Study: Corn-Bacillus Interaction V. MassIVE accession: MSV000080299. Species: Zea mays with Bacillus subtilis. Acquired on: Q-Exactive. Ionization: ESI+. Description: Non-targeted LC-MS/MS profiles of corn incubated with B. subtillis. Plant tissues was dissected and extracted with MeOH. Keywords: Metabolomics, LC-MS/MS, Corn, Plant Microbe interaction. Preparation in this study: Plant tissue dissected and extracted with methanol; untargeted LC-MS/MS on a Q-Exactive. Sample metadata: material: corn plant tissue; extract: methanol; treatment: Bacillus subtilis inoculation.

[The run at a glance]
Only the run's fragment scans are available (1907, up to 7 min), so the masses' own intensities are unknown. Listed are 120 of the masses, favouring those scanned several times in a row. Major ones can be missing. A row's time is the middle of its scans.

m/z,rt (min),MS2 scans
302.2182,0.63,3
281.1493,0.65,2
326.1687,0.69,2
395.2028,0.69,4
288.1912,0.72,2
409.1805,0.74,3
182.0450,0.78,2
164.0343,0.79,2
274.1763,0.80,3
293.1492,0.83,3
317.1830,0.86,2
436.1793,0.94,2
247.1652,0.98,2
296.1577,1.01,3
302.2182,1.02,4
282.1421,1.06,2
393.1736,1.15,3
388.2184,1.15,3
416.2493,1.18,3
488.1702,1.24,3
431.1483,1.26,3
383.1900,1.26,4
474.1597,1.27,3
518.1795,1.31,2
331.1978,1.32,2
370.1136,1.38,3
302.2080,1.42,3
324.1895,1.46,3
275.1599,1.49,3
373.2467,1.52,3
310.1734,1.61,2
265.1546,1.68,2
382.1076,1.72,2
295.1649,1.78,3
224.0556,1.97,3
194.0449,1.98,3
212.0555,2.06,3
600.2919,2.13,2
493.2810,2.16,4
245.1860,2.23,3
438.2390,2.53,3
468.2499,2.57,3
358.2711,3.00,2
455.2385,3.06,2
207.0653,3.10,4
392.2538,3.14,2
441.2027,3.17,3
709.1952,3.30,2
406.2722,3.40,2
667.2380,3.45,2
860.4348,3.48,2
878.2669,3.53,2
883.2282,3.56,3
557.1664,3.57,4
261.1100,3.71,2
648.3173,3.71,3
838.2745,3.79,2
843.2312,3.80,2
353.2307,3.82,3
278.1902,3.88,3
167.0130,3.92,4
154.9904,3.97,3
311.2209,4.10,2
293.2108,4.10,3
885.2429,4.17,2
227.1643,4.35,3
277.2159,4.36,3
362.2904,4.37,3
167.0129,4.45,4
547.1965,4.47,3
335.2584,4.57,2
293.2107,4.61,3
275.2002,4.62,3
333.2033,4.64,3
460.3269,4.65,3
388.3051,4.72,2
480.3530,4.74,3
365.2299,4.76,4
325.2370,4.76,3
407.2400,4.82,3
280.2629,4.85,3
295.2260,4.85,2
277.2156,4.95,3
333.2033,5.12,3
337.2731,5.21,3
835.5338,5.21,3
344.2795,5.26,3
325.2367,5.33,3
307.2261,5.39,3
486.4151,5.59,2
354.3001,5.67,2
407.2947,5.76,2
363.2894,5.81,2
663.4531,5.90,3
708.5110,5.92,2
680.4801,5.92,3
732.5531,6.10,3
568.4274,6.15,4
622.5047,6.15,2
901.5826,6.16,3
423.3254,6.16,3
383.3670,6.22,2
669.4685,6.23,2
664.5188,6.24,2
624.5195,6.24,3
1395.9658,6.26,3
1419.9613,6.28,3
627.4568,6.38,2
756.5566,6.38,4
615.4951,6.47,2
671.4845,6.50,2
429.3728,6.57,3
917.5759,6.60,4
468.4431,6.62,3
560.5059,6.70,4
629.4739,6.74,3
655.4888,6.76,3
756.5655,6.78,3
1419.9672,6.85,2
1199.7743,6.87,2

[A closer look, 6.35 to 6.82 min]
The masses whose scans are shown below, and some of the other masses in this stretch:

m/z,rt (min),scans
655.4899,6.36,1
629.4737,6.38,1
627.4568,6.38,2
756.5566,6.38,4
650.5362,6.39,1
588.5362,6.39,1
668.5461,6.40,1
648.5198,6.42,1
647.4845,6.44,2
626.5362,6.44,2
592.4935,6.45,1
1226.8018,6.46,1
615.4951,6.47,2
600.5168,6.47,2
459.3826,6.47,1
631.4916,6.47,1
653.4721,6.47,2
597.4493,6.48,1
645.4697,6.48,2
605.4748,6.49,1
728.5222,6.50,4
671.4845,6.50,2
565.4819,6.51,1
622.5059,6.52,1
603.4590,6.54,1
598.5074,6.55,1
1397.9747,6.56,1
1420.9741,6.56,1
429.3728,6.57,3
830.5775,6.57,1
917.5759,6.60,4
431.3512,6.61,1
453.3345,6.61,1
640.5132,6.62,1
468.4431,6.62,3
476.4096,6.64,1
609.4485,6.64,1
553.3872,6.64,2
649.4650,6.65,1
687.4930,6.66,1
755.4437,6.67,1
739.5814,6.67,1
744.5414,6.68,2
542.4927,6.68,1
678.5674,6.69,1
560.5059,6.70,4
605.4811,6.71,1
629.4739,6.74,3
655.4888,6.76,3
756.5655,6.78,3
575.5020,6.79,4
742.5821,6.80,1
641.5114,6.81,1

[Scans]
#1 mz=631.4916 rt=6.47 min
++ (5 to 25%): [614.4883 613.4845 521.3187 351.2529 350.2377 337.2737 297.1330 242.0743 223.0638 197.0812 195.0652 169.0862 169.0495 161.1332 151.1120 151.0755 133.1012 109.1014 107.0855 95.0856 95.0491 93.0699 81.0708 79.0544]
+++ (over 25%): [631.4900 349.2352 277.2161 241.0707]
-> Ion formula probably C39H67O6+.
Assigned peaks:
- 79.0544 C6H7+
- 81.0708 C6H9+
- 93.0699 C7H9+
- 95.0491 C6H7O+
- 95.0856 C7H11+
- 107.0855 C8H11+
- 109.1014 C8H13+
- 133.1012 C10H13+
- 151.0755 C9H11O2+
- 151.1120 C10H15O+
- 161.1332 C12H17+
- 169.0495 C8H9O4+
- 169.0862 C9H13O3+
- 195.0652 C10H11O4+
- 197.0812 C10H13O4+
- 241.0707 C11H13O6+
- 277.2161 C18H29O2+
- 297.1330 C15H21O6+
- 337.2737 C21H37O3+
- 349.2352 C21H33O4+
- 351.2529 C21H35O4+
- 613.4845 C39H65O5+ (H2O lost)
- 631.4900 C39H67O6+ precursor

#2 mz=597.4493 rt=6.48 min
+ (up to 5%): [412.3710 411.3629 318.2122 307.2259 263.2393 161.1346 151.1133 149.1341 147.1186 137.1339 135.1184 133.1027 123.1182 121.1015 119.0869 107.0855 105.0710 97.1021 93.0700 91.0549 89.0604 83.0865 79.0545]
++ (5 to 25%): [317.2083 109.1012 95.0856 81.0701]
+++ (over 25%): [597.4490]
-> Ion formula probably C36H62NaO5+.
Ranked candidates for C36H62O5 [M+Na]+:
- CCCCCC=CCC=CCCCCCCCC(=O)OOOC(=O)CCCCCCCC=CCC=CCCCCC, p=27%
- other, p=73%
Assigned peaks:
- 79.0545 C6H7+
- 81.0701 C6H9+
- 83.0865 C6H11+
- 91.0549 C7H7+
- 93.0700 C7H9+
- 95.0856 C7H11+
- 97.1021 C7H13+
- 107.0855 C8H11+
- 109.1012 C8H13+
- 121.1015 C9H13+
- 317.2083 C18H30NaO3+
- 411.3629 C29H47O+ (C7H15NaO4 lost)
- 597.4490 C36H62NaO5+ precursor

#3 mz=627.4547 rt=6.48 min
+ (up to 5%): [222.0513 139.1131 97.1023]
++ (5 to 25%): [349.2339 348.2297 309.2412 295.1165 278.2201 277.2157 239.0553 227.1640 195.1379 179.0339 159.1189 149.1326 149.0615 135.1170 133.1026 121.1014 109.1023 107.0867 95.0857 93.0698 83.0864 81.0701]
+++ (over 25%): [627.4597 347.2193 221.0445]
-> C37H64NaO6+; most likely C37H64O6 as [M+Na]+. No structure assigned. This scan alone may not settle the call.
Assigned peaks:
- 81.0701 C6H9+
- 83.0864 C6H11+
- 93.0698 C7H9+
- 95.0857 C7H11+
- 121.1014 C9H13+
- 135.1170 C10H15+
- 149.1326 C11H17+
- 179.0339 C9H7O4+
- 195.1379 C12H19O2+
- 221.0445 C11H9O5+
- 227.1640 C13H23O3+
- 239.0553 C11H11O6+
- 277.2157 C18H29O2+
- 347.2193 C19H32NaO4+
- 349.2339 C19H34NaO4+
- 627.4597 C37H64NaO6+ precursor

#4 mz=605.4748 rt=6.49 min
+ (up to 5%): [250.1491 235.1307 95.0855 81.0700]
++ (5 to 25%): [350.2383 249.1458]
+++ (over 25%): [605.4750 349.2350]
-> Ion formula probably C35H66NaO6+.
Assigned peaks:
- 95.0855 C7H11+
- 235.1307 C12H20NaO3+
- 249.1458 C13H22NaO3+
- 349.2350 C19H34NaO4+
- 605.4750 C35H66NaO6+ precursor

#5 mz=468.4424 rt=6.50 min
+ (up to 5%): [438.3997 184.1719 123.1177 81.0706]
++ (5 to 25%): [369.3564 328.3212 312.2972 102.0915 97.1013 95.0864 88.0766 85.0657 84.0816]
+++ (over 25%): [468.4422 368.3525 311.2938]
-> Tentatively CCCCCCCCCCCCCCCCCC(=O)OCCN1C(C)(C)CC(O)CC1(C)C or a related isomer (C29H57NO3, [M+H]+). Class: Fatty Acyls.
Assigned peaks:
- 84.0816 C5H10N+
- 85.0657 C5H9O+
- 88.0766 C4H10NO+
- 95.0864 C7H11+
- 97.1013 C7H13+
- 102.0915 C5H12NO+
- 123.1177 C9H15+
- 311.2938 C20H39O2+ (C9H19NO lost)
- 328.3212 C20H42NO2+ (C9H16O lost)
- 368.3525 C23H46NO2+ (C6H12O lost)
- 468.4422 C29H58NO3+ precursor

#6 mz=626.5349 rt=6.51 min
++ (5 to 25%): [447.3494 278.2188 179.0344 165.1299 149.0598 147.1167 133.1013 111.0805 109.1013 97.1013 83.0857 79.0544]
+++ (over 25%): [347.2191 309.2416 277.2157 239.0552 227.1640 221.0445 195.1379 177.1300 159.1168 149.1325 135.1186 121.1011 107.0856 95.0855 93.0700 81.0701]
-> C37H72NO6+; most likely C37H68O6 as [M+NH4]+. No structure assigned.
Assigned peaks:
- 79.0544 C6H7+
- 81.0701 C6H9+
- 83.0857 C6H11+
- 93.0700 C7H9+
- 95.0855 C7H11+
- 97.1013 C7H13+
- 107.0856 C8H11+
- 109.1013 C8H13+
- 111.0805 C7H11O+
- 121.1011 C9H13+
- 133.1013 C10H13+
- 147.1167 C11H15+
- 149.0598 C9H9O2+
- 149.1325 C11H17+
- 159.1168 C12H15+
- 179.0344 C9H7O4+
- 195.1379 C12H19O2+
- 227.1640 C13H23O3+
- 277.2157 C18H29O2+
- 309.2416 C19H33O3+

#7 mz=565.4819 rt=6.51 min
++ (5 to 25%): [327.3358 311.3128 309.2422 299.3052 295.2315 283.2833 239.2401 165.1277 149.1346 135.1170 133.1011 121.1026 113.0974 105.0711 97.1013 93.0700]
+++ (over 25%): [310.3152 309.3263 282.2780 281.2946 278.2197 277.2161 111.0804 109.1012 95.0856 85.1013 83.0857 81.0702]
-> Low-mass fragments fit 165.1277 C11H17O+, 135.1170 C10H15+, 133.1011 C10H13+, 109.1012 C8H13+, 97.1013 C7H13+, 95.0856 C7H11+, 93.0700 C7H9+, 85.1013 C6H13+, 83.0857 C6H11+, 81.0702 C6H9+. Formula: undetermined. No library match.

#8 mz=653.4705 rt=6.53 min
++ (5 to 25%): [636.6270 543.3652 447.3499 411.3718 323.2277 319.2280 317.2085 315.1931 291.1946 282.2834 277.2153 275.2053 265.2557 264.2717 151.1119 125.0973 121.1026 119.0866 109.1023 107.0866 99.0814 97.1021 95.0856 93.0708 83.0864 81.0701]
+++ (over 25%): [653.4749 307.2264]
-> Comes out with scan 6, and together they fit one molecule, C37H68O6, as [M+NH4]+ there and [M+2Na-H]+ here. Without that clue: Low-mass fragments fit 99.0814 C6H11O+, 97.1021 C7H13+, 95.0856 C7H11+, 93.0708 C7H9+, 83.0864 C6H11+, 81.0701 C6H9+. Formula: undetermined. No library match.

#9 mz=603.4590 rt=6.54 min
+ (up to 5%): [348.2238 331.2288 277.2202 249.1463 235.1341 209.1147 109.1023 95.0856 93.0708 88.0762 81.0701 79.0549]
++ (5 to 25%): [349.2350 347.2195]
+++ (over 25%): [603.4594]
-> Low-mass fragments fit 95.0856 C7H11+, 93.0708 C7H9+, 88.0762 C4H10NO+, 81.0701 C6H9+, 79.0549 C6H7+. Formula: undetermined. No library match.

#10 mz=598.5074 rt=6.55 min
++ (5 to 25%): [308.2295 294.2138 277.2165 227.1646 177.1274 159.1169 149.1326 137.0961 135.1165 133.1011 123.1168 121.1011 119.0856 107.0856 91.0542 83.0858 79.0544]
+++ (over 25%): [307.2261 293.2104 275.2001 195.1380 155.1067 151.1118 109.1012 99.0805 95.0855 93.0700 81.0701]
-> Low-mass fragments fit 159.1169 C12H15+, 149.1326 C11H17+, 135.1165 C10H15+, 133.1011 C10H13+, 123.1168 C9H15+, 121.1011 C9H13+, 119.0856 C9H11+, 109.1012 C8H13+, 107.0856 C8H11+, 95.0855 C7H11+, 93.0700 C7H9+, 91.0542 C7H7+, 83.0858 C6H11+, 81.0701 C6H9+, 79.0544 C6H7+. Formula candidates: C35H68NO6+ 0.26. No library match.

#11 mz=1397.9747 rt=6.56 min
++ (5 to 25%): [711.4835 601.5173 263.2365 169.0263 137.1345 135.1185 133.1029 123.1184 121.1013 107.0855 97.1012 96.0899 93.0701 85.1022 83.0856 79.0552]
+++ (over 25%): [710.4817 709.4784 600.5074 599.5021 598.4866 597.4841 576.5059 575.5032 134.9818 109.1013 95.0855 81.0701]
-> Low-mass fragments fit 121.1013 C9H13+, 109.1013 C8H13+, 107.0855 C8H11+, 97.1012 C7H13+, 95.0855 C7H11+, 93.0701 C7H9+, 85.1022 C6H13+, 83.0856 C6H11+, 81.0701 C6H9+, 79.0552 C6H7+. Formula: undetermined. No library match.

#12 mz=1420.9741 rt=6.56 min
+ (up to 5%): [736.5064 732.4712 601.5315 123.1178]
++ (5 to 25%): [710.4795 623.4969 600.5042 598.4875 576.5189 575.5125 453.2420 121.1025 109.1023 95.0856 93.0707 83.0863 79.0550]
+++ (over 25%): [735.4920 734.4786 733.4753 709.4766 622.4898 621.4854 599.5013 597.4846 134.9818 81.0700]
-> Low-mass fragments fit 95.0856 C7H11+, 93.0707 C7H9+, 83.0863 C6H11+, 81.0700 C6H9+, 79.0550 C6H7+. Formula: undetermined. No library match.

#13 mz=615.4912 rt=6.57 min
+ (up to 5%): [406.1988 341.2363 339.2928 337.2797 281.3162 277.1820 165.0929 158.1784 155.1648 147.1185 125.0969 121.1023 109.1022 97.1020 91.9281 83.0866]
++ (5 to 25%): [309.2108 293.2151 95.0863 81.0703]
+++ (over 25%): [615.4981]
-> Ion formula probably C37H68NaO5+. This scan alone may not settle the call.

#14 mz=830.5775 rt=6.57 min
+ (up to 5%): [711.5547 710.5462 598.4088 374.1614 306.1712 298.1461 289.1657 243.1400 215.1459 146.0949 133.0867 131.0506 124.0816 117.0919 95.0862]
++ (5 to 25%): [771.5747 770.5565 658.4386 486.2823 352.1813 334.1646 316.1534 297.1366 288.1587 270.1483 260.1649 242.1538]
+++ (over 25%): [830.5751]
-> Neutral losses: C2H4O2 to 770.5565. Low-mass fragments fit 133.0867 C6H13O3+, 117.0919 C6H13O2+, 95.0862 C7H11+. Formula: undetermined. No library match.

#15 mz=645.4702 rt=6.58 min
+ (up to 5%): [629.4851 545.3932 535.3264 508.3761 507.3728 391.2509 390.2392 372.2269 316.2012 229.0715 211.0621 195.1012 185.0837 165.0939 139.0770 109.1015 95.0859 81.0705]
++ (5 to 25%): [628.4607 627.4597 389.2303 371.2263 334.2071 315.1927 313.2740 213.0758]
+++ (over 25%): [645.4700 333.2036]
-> Ion formula probably C37H66NaO7+. This scan alone may not settle the call.
Ranked candidates for C37H66O7 [M+Na]+:
- Bullatacin, CCCCCCCCCCC(O)C1CCC(C2CCC(C(O)CCCCCCCCCCC(O)CC3=CC(C)OC3=O)O2)O1, p=18%
- Squamocin, CCCCCCC(O)CCCC(O)C1CCC(C2CCC(C(O)CCCCCCCCCCCCC3=CC(C)OC3=O)O2)O1, p=5%
- Squamostatin-D, CCCCCCCCCCC(O)C1CCC(C(O)CCC(O)C2CCC(CCCCCCCCCC3=CC(C)OC3=O)O2)O1, p=4%
- other, p=73%
Assigned peaks:
- 95.0859 C7H11+
- 195.1012 C11H15O3+
- 213.0758 C10H13O5+
- 229.0715 C10H13O6+
- 313.2740 C19H37O3+
- 315.1927 C18H28NaO3+
- 316.2012 C18H29NaO3+•
- 333.2036 C18H30NaO4+
- 389.2303 C21H34NaO5+
- 627.4597 C37H64NaO6+ (H2O lost)
- 645.4700 C37H66NaO7+ precursor

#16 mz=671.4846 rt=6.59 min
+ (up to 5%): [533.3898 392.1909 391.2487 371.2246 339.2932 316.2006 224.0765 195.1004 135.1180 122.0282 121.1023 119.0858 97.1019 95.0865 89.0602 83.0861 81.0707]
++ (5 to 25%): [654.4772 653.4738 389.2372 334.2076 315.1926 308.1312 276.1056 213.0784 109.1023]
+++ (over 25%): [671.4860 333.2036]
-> C39H68NaO7+; most likely C39H68O7 as [M+Na]+. No structure assigned.
Assigned peaks:
- 81.0707 C6H9+
- 83.0861 C6H11+
- 95.0865 C7H11+
- 97.1019 C7H13+
- 119.0858 C9H11+
- 315.1926 C18H28NaO3+
- 333.2036 C18H30NaO4+
- 391.2487 C23H35O5+
- 653.4738 C39H66NaO6+ (H2O lost)
- 671.4860 C39H68NaO7+ precursor

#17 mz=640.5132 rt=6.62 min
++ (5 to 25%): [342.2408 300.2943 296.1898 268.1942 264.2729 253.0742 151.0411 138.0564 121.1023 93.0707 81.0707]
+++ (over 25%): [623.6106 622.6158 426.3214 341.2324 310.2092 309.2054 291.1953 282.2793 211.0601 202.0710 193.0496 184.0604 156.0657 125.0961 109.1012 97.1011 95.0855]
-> C37H70NO7+; most likely C37H69NO7 as [M+H]+. No structure assigned.
Assigned peaks:
- 81.0707 C6H9+
- 93.0707 C7H9+
- 95.0855 C7H11+
- 97.1011 C7H13+
- 109.1012 C8H13+
- 125.0961 C8H13O+
- 156.0657 C7H10NO3+
- 184.0604 C8H10NO4+
- 193.0496 C10H9O4+
- 202.0710 C8H12NO5+
- 211.0601 C10H11O5+
- 282.2793 C18H36NO+
- 291.1953 C18H27O3+
- 309.2054 C18H29O4+
- 341.2324 C19H33O5+
- 426.3214 C24H44NO5+

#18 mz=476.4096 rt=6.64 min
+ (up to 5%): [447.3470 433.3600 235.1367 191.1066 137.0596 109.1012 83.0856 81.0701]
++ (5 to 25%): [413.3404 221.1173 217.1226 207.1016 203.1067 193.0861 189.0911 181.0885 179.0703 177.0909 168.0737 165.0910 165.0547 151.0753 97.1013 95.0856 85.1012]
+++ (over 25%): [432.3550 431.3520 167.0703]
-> Neutral losses: C2H7N to 431.3520. Low-mass fragments fit 97.1013 C7H13+, 95.0856 C7H11+, 85.1012 C6H13+. Formula: undetermined. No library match.

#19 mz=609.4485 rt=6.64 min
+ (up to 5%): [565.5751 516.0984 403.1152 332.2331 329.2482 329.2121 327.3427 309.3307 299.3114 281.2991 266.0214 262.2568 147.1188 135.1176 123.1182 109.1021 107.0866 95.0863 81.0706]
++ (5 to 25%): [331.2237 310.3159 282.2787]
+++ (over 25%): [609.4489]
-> Ion formula probably C37H62NaO5+.
Assigned peaks:
- 81.0706 C6H9+
- 95.0863 C7H11+
- 107.0866 C8H11+
- 109.1021 C8H13+
- 329.2121 C21H29O3+
- 329.2482 C22H33O2+
- 331.2237 C19H32NaO3+
- 609.4489 C37H62NaO5+ precursor

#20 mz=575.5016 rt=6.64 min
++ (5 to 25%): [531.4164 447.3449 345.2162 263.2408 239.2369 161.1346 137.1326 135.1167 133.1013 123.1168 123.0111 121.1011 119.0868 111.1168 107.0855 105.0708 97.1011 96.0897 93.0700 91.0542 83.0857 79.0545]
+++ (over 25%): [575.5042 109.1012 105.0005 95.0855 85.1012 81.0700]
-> Ion formula probably C37H67O4+. This spectrum alone may not be enough to confirm it.
Assigned peaks:
- 79.0545 C6H7+
- 81.0700 C6H9+
- 83.0857 C6H11+
- 85.1012 C6H13+
- 91.0542 C7H7+
- 93.0700 C7H9+
- 95.0855 C7H11+
- 97.1011 C7H13+
- 105.0708 C8H9+
- 107.0855 C8H11+
- 109.1012 C8H13+
- 111.1168 C8H15+
- 121.1011 C9H13+
- 123.1168 C9H15+
- 133.1013 C10H13+
- 135.1167 C10H15+
- 137.1326 C10H17+
- 239.2369 C16H31O+
- 447.3449 C28H47O4+ (C9H20 lost)
- 575.5042 C37H67O4+ precursor

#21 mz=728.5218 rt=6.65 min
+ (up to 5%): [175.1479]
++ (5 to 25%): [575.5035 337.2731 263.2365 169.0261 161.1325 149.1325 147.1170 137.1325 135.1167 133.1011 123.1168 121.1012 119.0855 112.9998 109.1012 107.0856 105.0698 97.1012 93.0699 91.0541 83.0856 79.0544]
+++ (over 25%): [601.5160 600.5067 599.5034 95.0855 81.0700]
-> Likely CCCCCC=CCC=CCCCCCCCC(=O)OCC(COP(=O)(O)OC)OC(=O)CCCCCCCC=CCC=CCCCCC or a close isomer (C40H71O8P, [M+NH4]+).
Assigned peaks:
- 79.0544 C6H7+
- 81.0700 C6H9+
- 83.0856 C6H11+
- 91.0541 C7H7+
- 93.0699 C7H9+
- 95.0855 C7H11+
- 97.1012 C7H13+
- 105.0698 C8H9+
- 107.0856 C8H11+
- 109.1012 C8H13+
- 112.9998 CH6O4P+
- 119.0855 C9H11+
- 121.1012 C9H13+
- 123.1168 C9H15+
- 133.1011 C10H13+
- 135.1167 C10H15+
- 137.1325 C10H17+
- 147.1170 C11H15+
- 149.1325 C11H17+
- 161.1325 C12H17+
- 169.0261 C4H10O5P+
- 175.1479 C13H19+
- 263.2365 C18H31O+
- 337.2731 C21H37O3+
- 575.5035 C37H67O4+ (C3H8NO4P lost)
- 599.5034 C39H67O4+
- 601.5160 C39H69O4+ (CH6NO4P lost)

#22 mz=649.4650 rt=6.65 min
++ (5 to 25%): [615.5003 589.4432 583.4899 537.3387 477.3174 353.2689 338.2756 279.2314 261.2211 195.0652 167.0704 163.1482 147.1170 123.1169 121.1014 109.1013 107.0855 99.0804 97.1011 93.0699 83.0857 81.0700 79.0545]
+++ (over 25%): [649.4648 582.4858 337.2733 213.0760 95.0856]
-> C36H66NaO8+; most likely C36H66O8 as [M+Na]+. No structure assigned. Class: Carboxylic acids and derivatives. This scan alone may not settle the call.
Assigned peaks:
- 79.0545 C6H7+
- 81.0700 C6H9+
- 83.0857 C6H11+
- 93.0699 C7H9+
- 95.0856 C7H11+
- 97.1011 C7H13+
- 99.0804 C6H11O+
- 107.0855 C8H11+
- 109.1013 C8H13+
- 121.1014 C9H13+
- 123.1169 C9H15+
- 147.1170 C11H15+
- 163.1482 C12H19+
- 167.0704 C9H11O3+
- 195.0652 C10H11O4+
- 213.0760 C10H13O5+
- 261.2211 C18H29O+
- 279.2314 C18H31O2+
- 353.2689 C21H37O4+
- 477.3174 C26H46NaO6+ (C10H20O2 lost)
- 537.3387 C28H50NaO8+ (C8H16 lost)
- 589.4432 C34H62NaO6+ (C2H4O2 lost)
- 649.4648 C36H66NaO8+ precursor

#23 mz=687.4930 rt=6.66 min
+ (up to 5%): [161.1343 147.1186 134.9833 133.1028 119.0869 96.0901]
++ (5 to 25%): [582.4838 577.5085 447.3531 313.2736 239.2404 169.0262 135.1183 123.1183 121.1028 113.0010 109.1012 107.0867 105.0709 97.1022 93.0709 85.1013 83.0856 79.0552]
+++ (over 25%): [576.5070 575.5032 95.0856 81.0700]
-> Ion formula probably C38H72O8P+. This ion alone may not settle the call.
Assigned peaks:
- 79.0552 C6H7+
- 81.0700 C6H9+
- 83.0856 C6H11+
- 85.1013 C6H13+
- 95.0856 C7H11+
- 97.1022 C7H13+
- 105.0709 C8H9+
- 109.1012 C8H13+
- 134.9833 C3H4O4P+
- 169.0262 C4H10O5P+
- 313.2736 C19H37O3+
- 575.5032 C37H67O4+ (CH5O4P lost)

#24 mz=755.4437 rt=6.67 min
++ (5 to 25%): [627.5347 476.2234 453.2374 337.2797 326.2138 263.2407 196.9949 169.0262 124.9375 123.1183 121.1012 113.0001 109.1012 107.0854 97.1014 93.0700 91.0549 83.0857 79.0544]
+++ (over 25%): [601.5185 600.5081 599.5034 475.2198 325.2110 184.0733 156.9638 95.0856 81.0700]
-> Low-mass fragments fit 121.1012 C9H13+, 109.1012 C8H13+, 107.0854 C8H11+, 97.1014 C7H13+, 95.0856 C7H11+, 93.0700 C7H9+, 91.0549 C7H7+, 83.0857 C6H11+, 81.0700 C6H9+, 79.0544 C6H7+. Formula: undetermined. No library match.

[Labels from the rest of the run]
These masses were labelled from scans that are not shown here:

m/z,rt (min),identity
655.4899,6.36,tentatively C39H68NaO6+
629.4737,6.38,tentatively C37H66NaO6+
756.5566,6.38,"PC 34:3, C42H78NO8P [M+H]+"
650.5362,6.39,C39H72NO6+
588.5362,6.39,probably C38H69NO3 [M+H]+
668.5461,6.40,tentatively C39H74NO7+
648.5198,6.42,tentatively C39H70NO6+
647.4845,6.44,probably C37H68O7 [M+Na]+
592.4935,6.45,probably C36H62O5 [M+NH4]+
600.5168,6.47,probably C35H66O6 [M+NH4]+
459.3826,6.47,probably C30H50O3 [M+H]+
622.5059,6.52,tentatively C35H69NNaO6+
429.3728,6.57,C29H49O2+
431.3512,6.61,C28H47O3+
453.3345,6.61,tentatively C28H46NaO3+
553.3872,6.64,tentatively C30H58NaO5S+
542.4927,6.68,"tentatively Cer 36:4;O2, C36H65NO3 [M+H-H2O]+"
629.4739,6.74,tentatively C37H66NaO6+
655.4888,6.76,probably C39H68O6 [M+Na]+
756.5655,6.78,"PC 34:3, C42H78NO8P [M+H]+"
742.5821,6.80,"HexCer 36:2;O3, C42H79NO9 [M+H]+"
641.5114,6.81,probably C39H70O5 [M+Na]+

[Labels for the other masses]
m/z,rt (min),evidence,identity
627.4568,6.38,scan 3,probably C37H64O6 [M+Na]+
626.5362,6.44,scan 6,probably C37H68O6 [M+NH4]+
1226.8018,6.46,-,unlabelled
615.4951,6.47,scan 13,tentatively C37H68NaO5+
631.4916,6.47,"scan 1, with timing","tentatively C39H67O6+, though it may just be [M+Na]+ of the molecule that gives 626.5362 (C37H68O6)"
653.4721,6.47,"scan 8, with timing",probably [M+2Na-H]+ of the molecule that gives 626.5362 (C37H68O6)
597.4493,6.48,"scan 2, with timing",probably [M+Na]+ of the molecule that gives 592.4935 (C36H62O5)
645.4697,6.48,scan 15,tentatively C37H66NaO7+
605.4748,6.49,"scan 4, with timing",probably [M+Na]+ of the molecule that gives 600.5168 (C35H66O6)
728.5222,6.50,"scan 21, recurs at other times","likely CCCCCC=CCC=CCCCCCCCC(=O)OCC(COP(=O)(O)OC)OC(=O)CCCCCCCC=CCC=CCCCCC or an isomer, C40H71O8P [M+NH4]+ (perhaps background, or a peak's tail)"
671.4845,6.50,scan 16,probably C39H68O7 [M+Na]+
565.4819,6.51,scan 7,unlabelled
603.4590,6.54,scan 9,unlabelled
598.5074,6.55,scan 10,unlabelled
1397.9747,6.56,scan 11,unlabelled
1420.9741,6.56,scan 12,unlabelled
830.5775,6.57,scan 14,unlabelled
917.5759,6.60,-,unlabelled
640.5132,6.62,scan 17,probably C37H69NO7 [M+H]+
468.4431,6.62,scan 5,"tentatively CCCCCCCCCCCCCCCCCC(=O)OCCN1C(C)(C)CC(O)CC1(C)C or an isomer, C29H57NO3 [M+H]+, usually a lab contaminant"
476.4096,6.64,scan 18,unlabelled
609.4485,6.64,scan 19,tentatively C37H62NaO5+
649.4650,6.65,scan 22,probably C36H66O8 [M+Na]+
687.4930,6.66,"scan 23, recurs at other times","tentatively C38H72O8P+ (perhaps background, or a peak's tail)"
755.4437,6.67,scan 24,unlabelled
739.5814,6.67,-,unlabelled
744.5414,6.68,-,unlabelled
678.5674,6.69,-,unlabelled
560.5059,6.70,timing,probably [M+H]+ of the molecule that gives 542.4927 (tentatively Cer 36:4;O2)
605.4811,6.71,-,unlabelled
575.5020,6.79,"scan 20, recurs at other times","tentatively C37H67O4+ (perhaps background, or a peak's tail)"

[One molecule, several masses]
- At 6.44 min, 2 masses probably come from one molecule, C37H68O6: 626.5362 [M+NH4]+ and 653.4721 [M+2Na-H]+.
- At 6.45 min, 2 masses probably come from one molecule, C36H62O5: 592.4935 [M+NH4]+ and 597.4493 [M+Na]+.
- At 6.47 min, 2 masses probably come from one molecule, C35H66O6: 600.5168 [M+NH4]+ and 605.4748 [M+Na]+.
- At 6.68 min, 2 masses probably come from one molecule, tentatively Cer 36:4;O2 (C36H65NO3): 542.4927 [M+H-H2O]+ and 560.5059 [M+H]+.